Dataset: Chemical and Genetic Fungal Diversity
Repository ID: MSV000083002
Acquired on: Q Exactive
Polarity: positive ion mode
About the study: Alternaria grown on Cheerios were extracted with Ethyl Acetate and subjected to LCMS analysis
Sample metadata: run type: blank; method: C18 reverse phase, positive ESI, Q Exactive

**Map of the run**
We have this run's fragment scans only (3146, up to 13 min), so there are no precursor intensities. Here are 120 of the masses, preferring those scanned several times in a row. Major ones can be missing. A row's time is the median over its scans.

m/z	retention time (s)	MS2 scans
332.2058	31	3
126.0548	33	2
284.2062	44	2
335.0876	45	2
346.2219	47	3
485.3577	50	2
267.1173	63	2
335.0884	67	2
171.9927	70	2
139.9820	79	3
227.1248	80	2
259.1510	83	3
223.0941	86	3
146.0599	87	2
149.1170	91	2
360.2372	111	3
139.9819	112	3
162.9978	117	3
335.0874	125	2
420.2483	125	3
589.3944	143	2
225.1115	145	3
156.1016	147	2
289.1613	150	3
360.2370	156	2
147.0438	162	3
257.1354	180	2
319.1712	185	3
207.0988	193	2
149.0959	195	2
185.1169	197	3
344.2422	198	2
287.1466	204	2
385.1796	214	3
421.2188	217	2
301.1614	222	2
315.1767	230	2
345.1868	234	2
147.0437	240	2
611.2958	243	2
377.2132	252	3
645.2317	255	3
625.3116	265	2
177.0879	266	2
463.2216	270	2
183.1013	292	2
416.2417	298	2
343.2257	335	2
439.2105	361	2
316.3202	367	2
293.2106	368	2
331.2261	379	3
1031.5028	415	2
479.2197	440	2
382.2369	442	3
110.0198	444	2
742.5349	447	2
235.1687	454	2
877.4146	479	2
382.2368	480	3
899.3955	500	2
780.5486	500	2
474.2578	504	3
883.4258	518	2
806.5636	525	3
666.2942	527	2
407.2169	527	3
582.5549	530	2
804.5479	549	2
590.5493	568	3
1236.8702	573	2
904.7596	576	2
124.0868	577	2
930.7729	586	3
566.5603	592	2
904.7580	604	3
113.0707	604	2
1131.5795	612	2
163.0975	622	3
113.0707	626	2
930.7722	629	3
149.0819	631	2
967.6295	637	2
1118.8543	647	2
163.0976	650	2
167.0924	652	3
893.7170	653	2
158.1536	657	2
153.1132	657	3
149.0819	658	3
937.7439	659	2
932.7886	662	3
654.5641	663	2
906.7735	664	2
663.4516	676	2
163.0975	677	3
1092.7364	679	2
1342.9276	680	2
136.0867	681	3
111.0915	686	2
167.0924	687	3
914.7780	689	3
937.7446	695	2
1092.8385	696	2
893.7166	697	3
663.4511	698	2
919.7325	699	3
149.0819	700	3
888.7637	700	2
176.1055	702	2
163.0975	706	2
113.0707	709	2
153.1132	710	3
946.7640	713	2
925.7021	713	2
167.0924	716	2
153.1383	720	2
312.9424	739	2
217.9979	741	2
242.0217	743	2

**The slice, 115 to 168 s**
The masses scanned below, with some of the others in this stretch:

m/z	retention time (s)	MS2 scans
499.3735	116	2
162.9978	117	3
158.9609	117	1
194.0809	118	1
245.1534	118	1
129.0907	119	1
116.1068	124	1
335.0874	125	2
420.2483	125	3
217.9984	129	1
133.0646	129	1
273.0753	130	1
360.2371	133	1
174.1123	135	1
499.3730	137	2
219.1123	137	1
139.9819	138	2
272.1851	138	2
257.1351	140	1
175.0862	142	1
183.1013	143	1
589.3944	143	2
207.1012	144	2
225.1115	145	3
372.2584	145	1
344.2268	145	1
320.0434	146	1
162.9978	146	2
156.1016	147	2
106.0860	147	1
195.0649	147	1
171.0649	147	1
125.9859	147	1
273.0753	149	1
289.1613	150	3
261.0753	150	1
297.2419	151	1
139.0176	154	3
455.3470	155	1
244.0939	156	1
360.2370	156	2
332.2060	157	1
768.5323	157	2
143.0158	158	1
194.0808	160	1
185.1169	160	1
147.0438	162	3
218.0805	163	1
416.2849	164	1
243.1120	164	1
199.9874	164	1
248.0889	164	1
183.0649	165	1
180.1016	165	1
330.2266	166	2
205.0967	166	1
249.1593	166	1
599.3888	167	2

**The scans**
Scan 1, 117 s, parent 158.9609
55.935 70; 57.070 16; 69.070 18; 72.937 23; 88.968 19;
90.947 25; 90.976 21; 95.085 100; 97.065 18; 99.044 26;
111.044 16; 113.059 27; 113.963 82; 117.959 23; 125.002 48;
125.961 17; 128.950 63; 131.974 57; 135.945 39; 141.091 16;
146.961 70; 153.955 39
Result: Probably not a sample metabolite as such: iron adduct ion, FeC3H5NO3+.

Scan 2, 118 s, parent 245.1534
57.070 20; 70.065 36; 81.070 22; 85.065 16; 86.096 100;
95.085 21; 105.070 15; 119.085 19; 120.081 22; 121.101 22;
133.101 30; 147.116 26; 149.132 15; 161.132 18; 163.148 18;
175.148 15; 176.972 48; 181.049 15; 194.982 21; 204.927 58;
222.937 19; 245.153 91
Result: Fragments with one fitting formula: 163.148 C12H19+, 161.132 C12H17+, 149.132 C11H17+, 147.116 C11H15+, 133.101 C10H13+, 121.101 C9H13+, 119.085 C9H11+, 105.070 C8H9+, 95.085 C7H11+, 86.096 C5H12N+, 85.065 C5H9O+, 81.070 C6H9+, 70.065 C4H8N+, 57.070 C4H9+. Possible markers: 86.096 (leucine or isoleucine immonium), 70.065 (proline immonium). No formula scored well. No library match.

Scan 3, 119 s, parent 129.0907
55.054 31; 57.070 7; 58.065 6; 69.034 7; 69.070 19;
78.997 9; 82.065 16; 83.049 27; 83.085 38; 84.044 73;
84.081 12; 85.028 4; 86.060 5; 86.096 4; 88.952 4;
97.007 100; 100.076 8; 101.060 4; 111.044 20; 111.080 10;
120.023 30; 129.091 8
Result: Mass differences fit H2O to 111.080, CH2O2 to 83.085, C2H6O to 83.049, C2H4O2 to 69.070. Fragments with one fitting formula: 111.080 C7H11O+, 100.076 C5H10NO+, 84.081 C5H10N+, 84.044 C4H6NO+, 83.085 C6H11+, 83.049 C5H7O+, 82.065 C5H8N+, 69.070 C5H9+, 69.034 C4H5O+, 58.065 C3H8N+, 57.070 C4H9+, 55.054 C4H7+. Possible markers: 84.044 (glutamate or glutamine fragment). No formula scored well. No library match.

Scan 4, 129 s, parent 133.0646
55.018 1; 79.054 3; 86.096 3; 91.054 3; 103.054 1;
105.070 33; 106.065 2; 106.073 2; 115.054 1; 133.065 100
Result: Composition C9H9O+; not identified further.
Fragment ions:
  133.065: C9H9O+ precursor
  115.054: C9H7+ (H2O lost)
  105.070: C8H9+ (CO lost)
  103.054: C8H7+ (CH2O lost)
  91.054: C7H7+ (C2H2O lost)
  79.054: C6H7+ (C3H2O lost)
  55.018: C3H3O+ (C6H6 lost)

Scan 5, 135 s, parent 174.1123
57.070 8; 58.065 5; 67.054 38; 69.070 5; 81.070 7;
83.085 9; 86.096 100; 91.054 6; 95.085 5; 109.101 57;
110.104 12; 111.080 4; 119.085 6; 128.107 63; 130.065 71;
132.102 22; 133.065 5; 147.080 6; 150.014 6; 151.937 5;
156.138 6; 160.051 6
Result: Likely formula C8H15NO3 ([M+H]+, ion C8H16NO3+).
Possible structures for C8H15NO3 [M+H]+ (probability):
  0.07 N-acetyl-l-leucine, CC(=O)NC(CC(C)C)C(=O)O
  0.07 N-Acetyl-allo-isoleucine, CCC(C)C(NC(C)=O)C(=O)O
  0.04 N-acetyl-d-norleucine, CCCCC(NC(C)=O)C(=O)O
  0.82 none of these
Fragment ions:
  132.102: C6H14NO2+ (C2H2O lost)
  128.107: C7H14NO+ (CH2O2 lost)
  111.080: C7H11O+ (CH5NO2 lost)
  95.085: C7H11+ (CH5NO3 lost)
  91.054: C7H7+
  86.096: C5H12N+ (C3H4O3 lost)
  83.085: C6H11+ (C2H5NO3 lost)
  81.070: C6H9+ (C2H7NO3 lost)
  69.070: C5H9+ (C3H7NO3 lost)
  67.054: C5H7+ (C3H9NO3 lost)
  58.065: C3H8N+ (C5H8O3 lost)
  57.070: C4H9+ (C4H7NO3 lost)

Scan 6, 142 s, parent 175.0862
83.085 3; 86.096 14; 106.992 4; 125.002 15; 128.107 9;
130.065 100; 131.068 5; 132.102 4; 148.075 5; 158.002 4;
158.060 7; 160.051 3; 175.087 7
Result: Likely formula C10H10N2O ([M+H]+, ion C10H11N2O+).
Fragment ions:
  175.087: C10H11N2O+ precursor
  158.060: C10H8NO+ (NH3 lost)
  148.075: C9H10NO+ (HCN lost)
  130.065: C9H8N+ (CH3NO lost)

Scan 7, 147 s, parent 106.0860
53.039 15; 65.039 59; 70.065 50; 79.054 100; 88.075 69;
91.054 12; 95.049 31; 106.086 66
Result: Composition C4H12NO2+; not identified further.

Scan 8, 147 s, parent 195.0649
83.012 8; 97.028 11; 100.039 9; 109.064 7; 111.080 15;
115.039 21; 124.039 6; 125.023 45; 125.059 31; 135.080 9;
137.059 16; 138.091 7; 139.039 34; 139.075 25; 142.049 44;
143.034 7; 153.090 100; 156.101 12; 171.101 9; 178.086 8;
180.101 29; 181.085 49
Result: Likely formula C10H10O4 ([M+H]+, ion C10H11O4+). Much of the strong signal is not assigned to this ion.

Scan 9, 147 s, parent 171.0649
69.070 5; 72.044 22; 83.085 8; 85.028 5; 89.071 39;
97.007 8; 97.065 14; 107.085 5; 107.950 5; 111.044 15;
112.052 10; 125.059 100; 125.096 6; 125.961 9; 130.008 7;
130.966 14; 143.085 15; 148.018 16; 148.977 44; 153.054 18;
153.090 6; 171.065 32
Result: Likely formula C8H10O4 ([M+H]+, ion C8H11O4+).

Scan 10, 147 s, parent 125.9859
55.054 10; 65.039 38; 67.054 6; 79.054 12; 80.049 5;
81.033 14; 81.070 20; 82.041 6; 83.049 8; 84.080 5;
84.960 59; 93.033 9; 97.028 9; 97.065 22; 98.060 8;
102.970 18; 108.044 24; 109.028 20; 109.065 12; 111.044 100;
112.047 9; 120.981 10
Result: No formula scored well. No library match.

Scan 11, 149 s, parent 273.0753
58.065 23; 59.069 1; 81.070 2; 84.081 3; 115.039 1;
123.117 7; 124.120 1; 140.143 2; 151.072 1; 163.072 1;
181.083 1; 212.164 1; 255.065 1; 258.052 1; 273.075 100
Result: Fragments with one fitting formula: 115.039 C5H7O3+, 84.081 C5H10N+, 58.065 C3H8N+. No formula scored well. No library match.

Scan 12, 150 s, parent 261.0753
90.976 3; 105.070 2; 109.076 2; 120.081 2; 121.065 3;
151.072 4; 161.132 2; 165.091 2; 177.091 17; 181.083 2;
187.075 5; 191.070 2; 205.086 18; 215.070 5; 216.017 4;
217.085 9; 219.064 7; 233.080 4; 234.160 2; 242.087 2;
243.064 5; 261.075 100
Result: Mass differences fit H2O to 243.064, C2H2O to 219.064, CO2 to 217.085, CH2O2 to 215.070. Candidate ion formulas, none certain: C14H13O5+ 0.95. The first would be C14H12O5 as [M+H]+. Assuming C14H13O5+: fragment formulas: 243.064 C14H11O4+, 233.080 C13H13O4+, 219.064 C12H11O4+, 217.085 C13H13O3+, 215.070 C13H11O3+, 205.086 C12H13O3+, 191.070 C11H11O3+, 187.075 C12H11O2+, 177.091 C11H13O2+, 121.065 C8H9O+, 105.070 C8H9+. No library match.

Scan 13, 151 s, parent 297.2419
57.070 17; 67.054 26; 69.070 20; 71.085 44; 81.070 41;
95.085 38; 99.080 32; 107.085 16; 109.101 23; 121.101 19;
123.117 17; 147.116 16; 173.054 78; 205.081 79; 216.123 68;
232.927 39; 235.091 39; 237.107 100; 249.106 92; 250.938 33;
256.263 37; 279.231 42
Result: Mass differences fit H2O to 279.231. Fragments with one fitting formula: 123.117 C9H15+, 121.101 C9H13+, 109.101 C8H13+, 107.085 C8H11+, 99.080 C6H11O+, 95.085 C7H11+, 81.070 C6H9+, 71.085 C5H11+, 69.070 C5H9+, 67.054 C5H7+, 57.070 C4H9+. No formula scored well. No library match.

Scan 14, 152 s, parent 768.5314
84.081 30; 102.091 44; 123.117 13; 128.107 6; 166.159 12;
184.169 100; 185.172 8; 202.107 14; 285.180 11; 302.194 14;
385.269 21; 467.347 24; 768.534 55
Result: Fragments with one fitting formula: 166.159 C11H20N+, 128.107 C7H14NO+, 123.117 C9H15+, 102.091 C5H12NO+, 84.081 C5H10N+. Possible markers: 84.081 (lysine or pipecolate immonium). No formula scored well. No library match.

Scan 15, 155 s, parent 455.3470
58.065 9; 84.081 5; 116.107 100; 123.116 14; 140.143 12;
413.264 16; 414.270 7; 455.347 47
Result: Likely formula C25H46N2O5 ([M+H]+, ion C25H47N2O5+).
Fragment ions:
  455.347: C25H47N2O5+ precursor
  140.143: C9H18N+
  123.116: C9H15+
  116.107: C6H14NO+
  84.081: C5H10N+
  58.065: C3H8N+

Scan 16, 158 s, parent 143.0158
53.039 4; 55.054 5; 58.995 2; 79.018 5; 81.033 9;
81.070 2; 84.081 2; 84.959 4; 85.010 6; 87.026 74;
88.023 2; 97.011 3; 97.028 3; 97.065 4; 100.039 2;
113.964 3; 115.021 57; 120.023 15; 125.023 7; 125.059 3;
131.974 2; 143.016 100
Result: Composition C6H7O2S+; not identified further.
Fragment ions:
  143.016: C6H7O2S+ precursor
  115.021: C5H7OS+ (CO lost)
  97.028: C5H5O2+ (CH2S lost)
  97.011: C5H5S+ (CH2O2 lost)
  87.026: C4H7S+ (C2O2 lost)
  85.010: C4H5S+ (C2H2O2 lost)
  81.033: C5H5O+ (CH2OS lost)
  79.018: C5H3O+ (CH4OS lost)
  55.054: C4H7+ (C2O2S lost)
  53.039: C4H5+ (C2H2O2S lost)

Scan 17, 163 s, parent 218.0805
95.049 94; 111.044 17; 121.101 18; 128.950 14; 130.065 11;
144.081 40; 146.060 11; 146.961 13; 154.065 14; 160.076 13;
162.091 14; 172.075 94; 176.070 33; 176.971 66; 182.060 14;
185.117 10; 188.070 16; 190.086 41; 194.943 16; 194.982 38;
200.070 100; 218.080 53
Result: Composition C12H12NO3+; not identified further.
Fragment ions:
  218.080: C12H12NO3+ precursor
  200.070: C12H10NO2+ (H2O lost)
  190.086: C11H12NO2+ (CO lost)
  188.070: C11H10NO2+ (CH2O lost)
  182.060: C12H8NO+ (2 H2O lost)
  176.070: C10H10NO2+ (C2H2O lost)
  172.075: C11H10NO+ (CH2O2 lost)
  162.091: C10H12NO+ (C2O2 lost)
  160.076: C10H10NO+ (C2H2O2 lost)
  154.065: C11H8N+ (CH2O2 + H2O lost)
  146.060: C9H8NO+ (C3H4O2 lost)
  144.081: C10H10N+ (C2H2O3 lost)
  130.065: C9H8N+ (C3H4O3 lost)
  111.044: C6H7O2+ (C6H5NO lost)
  95.049: C6H7O+ (C6H5NO2 lost)

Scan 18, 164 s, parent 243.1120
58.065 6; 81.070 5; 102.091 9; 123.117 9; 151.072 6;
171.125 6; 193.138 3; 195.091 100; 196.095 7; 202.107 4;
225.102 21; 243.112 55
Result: Composition C14H15N2O2+; not identified further.
Fragment ions:
  243.112: C14H15N2O2+ precursor
  225.102: C14H13N2O+ (H2O lost)
  195.091: C13H11N2+ (CH4O2 lost)
  81.070: C6H9+ (C8H6N2O2 lost)
  58.065: C3H8N+ (C11H7NO2 lost)

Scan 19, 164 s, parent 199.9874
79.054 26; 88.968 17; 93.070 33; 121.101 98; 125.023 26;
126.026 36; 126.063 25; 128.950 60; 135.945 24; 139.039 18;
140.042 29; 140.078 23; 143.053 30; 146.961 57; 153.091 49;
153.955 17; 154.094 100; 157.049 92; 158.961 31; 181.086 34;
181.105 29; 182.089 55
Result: Probably not a sample metabolite as such: iron adduct ion, FeC5H8N2O3+. This scan alone may not settle the call.

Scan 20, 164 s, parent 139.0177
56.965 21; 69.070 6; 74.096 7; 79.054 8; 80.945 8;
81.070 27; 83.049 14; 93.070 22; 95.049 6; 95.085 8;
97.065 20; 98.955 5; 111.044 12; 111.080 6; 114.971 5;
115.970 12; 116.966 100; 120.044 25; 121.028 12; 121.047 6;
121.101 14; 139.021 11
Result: No formula scored well. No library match.

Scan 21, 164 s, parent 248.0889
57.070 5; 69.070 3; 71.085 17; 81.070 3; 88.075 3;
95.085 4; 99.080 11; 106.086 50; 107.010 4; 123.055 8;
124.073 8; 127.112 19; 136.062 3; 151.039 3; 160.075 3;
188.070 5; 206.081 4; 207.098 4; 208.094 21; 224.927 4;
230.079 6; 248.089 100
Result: Best ion formula, uncertain: C11H15NNaO4+.
Fragment ions:
  248.089: C11H15NNaO4+ precursor
  230.079: C11H13NNaO3+ (H2O lost)
  206.081: C11H12NO3+
  188.070: C11H10NO2+
  160.075: C10H10NO+
  151.039: C8H7O3+ (C3H8NNaO lost)
  127.112: C8H15O+ (C3NNaO3 lost)
  124.073: C5H11NNaO+ (C6H4O3 lost)
  107.010: C4H4NaO2+ (C7H11NO2 lost)
  106.086: C4H12NO2+ (C7H3NaO2 lost)
  99.080: C6H11O+ (C5H4NNaO3 lost)
  95.085: C7H11+ (C4H4NNaO4 lost)
  88.075: C4H10NO+ (C7H5NaO3 lost)
  81.070: C6H9+ (C5H6NNaO4 lost)
  71.085: C5H11+ (C6H4NNaO4 lost)
  69.070: C5H9+ (C6H6NNaO4 lost)
  57.070: C4H9+ (C7H6NNaO4 lost)

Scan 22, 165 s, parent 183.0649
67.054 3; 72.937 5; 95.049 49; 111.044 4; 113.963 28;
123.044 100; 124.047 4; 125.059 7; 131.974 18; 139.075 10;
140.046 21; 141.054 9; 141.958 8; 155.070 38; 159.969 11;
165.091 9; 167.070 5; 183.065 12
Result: [M+H]+ of C9H10O4. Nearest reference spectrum Syringaldehyde, COc1cc(C=O)cc(OC)c1O; the fit is partial, so an isomer is as likely. Ambiguous: 3,4-Dimethoxy-5-hydroxybenzaldehyde (COc1cc(C=O)cc(O)c1OC) fits too.
Fragment ions:
  183.065: C9H11O4+ precursor
  155.070: C8H11O3+ (CO lost)
  140.046: C7H8O3+•
  123.044: C7H7O2+ (C2H4O2 lost)
  95.049: C6H7O+ (C3H4O3 lost)
  67.054: C5H7+ (C4H4O4 lost)

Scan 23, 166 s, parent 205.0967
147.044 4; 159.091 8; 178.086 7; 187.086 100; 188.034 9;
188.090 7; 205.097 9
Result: Likely formula C11H12N2O2 ([M+H]+, ion C11H13N2O2+).
Possible structures for C11H12N2O2 [M+H]+ (probability):
  0.21 4-(1H-benzimidazol-2-yl)butanoic acid, O=C(O)CCCc1nc2ccccc2[nH]1
  0.79 none of these
Fragment ions:
  205.097: C11H13N2O2+ precursor
  187.086: C11H11N2O+ (H2O lost)
  178.086: C10H12NO2+ (HCN lost)
  159.091: C10H11N2+ (CH2O2 lost)

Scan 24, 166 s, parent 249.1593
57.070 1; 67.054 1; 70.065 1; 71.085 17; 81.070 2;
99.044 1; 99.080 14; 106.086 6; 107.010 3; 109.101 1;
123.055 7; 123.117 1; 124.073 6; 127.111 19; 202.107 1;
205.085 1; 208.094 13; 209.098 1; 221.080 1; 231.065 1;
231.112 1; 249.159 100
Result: Fragments with one fitting formula: 127.111 C8H15O+, 123.117 C9H15+, 123.055 C6H7N2O+, 99.080 C6H11O+, 81.070 C6H9+, 71.085 C5H11+, 70.065 C4H8N+, 67.054 C5H7+. Candidate ion formulas, none certain: C14H21N2O2+ 0.24. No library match.

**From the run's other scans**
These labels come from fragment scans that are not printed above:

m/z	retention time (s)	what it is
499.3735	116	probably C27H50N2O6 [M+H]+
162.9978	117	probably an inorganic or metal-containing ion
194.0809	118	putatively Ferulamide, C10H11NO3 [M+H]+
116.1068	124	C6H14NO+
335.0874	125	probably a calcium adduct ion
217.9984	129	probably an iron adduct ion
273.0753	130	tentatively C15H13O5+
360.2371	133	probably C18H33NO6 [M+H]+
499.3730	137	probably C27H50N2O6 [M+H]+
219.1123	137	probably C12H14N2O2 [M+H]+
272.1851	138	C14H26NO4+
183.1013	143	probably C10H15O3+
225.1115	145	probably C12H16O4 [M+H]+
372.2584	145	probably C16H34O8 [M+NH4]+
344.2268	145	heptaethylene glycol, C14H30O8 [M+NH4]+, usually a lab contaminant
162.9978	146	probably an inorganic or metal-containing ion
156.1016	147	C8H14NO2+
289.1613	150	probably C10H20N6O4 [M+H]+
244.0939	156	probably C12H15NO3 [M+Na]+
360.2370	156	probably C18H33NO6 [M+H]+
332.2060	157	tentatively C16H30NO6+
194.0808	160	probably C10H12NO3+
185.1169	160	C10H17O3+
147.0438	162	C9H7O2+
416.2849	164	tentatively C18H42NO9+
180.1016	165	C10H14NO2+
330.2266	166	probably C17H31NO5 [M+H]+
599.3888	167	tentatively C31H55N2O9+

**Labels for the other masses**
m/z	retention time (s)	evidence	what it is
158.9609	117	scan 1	probably an iron adduct ion
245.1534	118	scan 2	unknown
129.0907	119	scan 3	unknown
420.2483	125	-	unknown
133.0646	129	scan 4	C9H9O+
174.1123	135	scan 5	probably C8H15NO3 [M+H]+
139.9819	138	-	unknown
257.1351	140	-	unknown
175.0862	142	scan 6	probably C10H10N2O [M+H]+
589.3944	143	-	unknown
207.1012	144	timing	probably [M+H-H2O]+ of the molecule that gives 225.1115 (C12H16O4)
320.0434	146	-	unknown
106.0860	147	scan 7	probably C4H12NO2+
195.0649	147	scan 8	probably C10H10O4 [M+H]+ (the spectrum may be mixed)
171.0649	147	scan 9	probably C8H10O4 [M+H]+
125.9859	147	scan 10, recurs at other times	unknown (perhaps background, or a peak's tail)
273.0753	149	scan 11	unknown
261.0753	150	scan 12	unknown
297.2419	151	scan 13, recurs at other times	unknown (perhaps background, or a peak's tail)
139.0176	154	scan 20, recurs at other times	unknown (perhaps background, or a peak's tail)
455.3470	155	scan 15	probably C25H46N2O5 [M+H]+
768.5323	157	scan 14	unknown
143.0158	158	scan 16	C6H7O2S+
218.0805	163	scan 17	C12H12NO3+
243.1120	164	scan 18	C14H15N2O2+
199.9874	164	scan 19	probably an iron adduct ion
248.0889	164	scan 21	tentatively C11H15NNaO4+
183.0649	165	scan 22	tentatively Syringaldehyde or an isomer, C9H10O4 [M+H]+
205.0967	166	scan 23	probably C11H12N2O2 [M+H]+
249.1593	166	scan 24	unknown

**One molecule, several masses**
- At 145 s, 2 masses probably come from one molecule, C12H16O4: 225.1115 [M+H]+ and 207.1012 [M+H-H2O]+.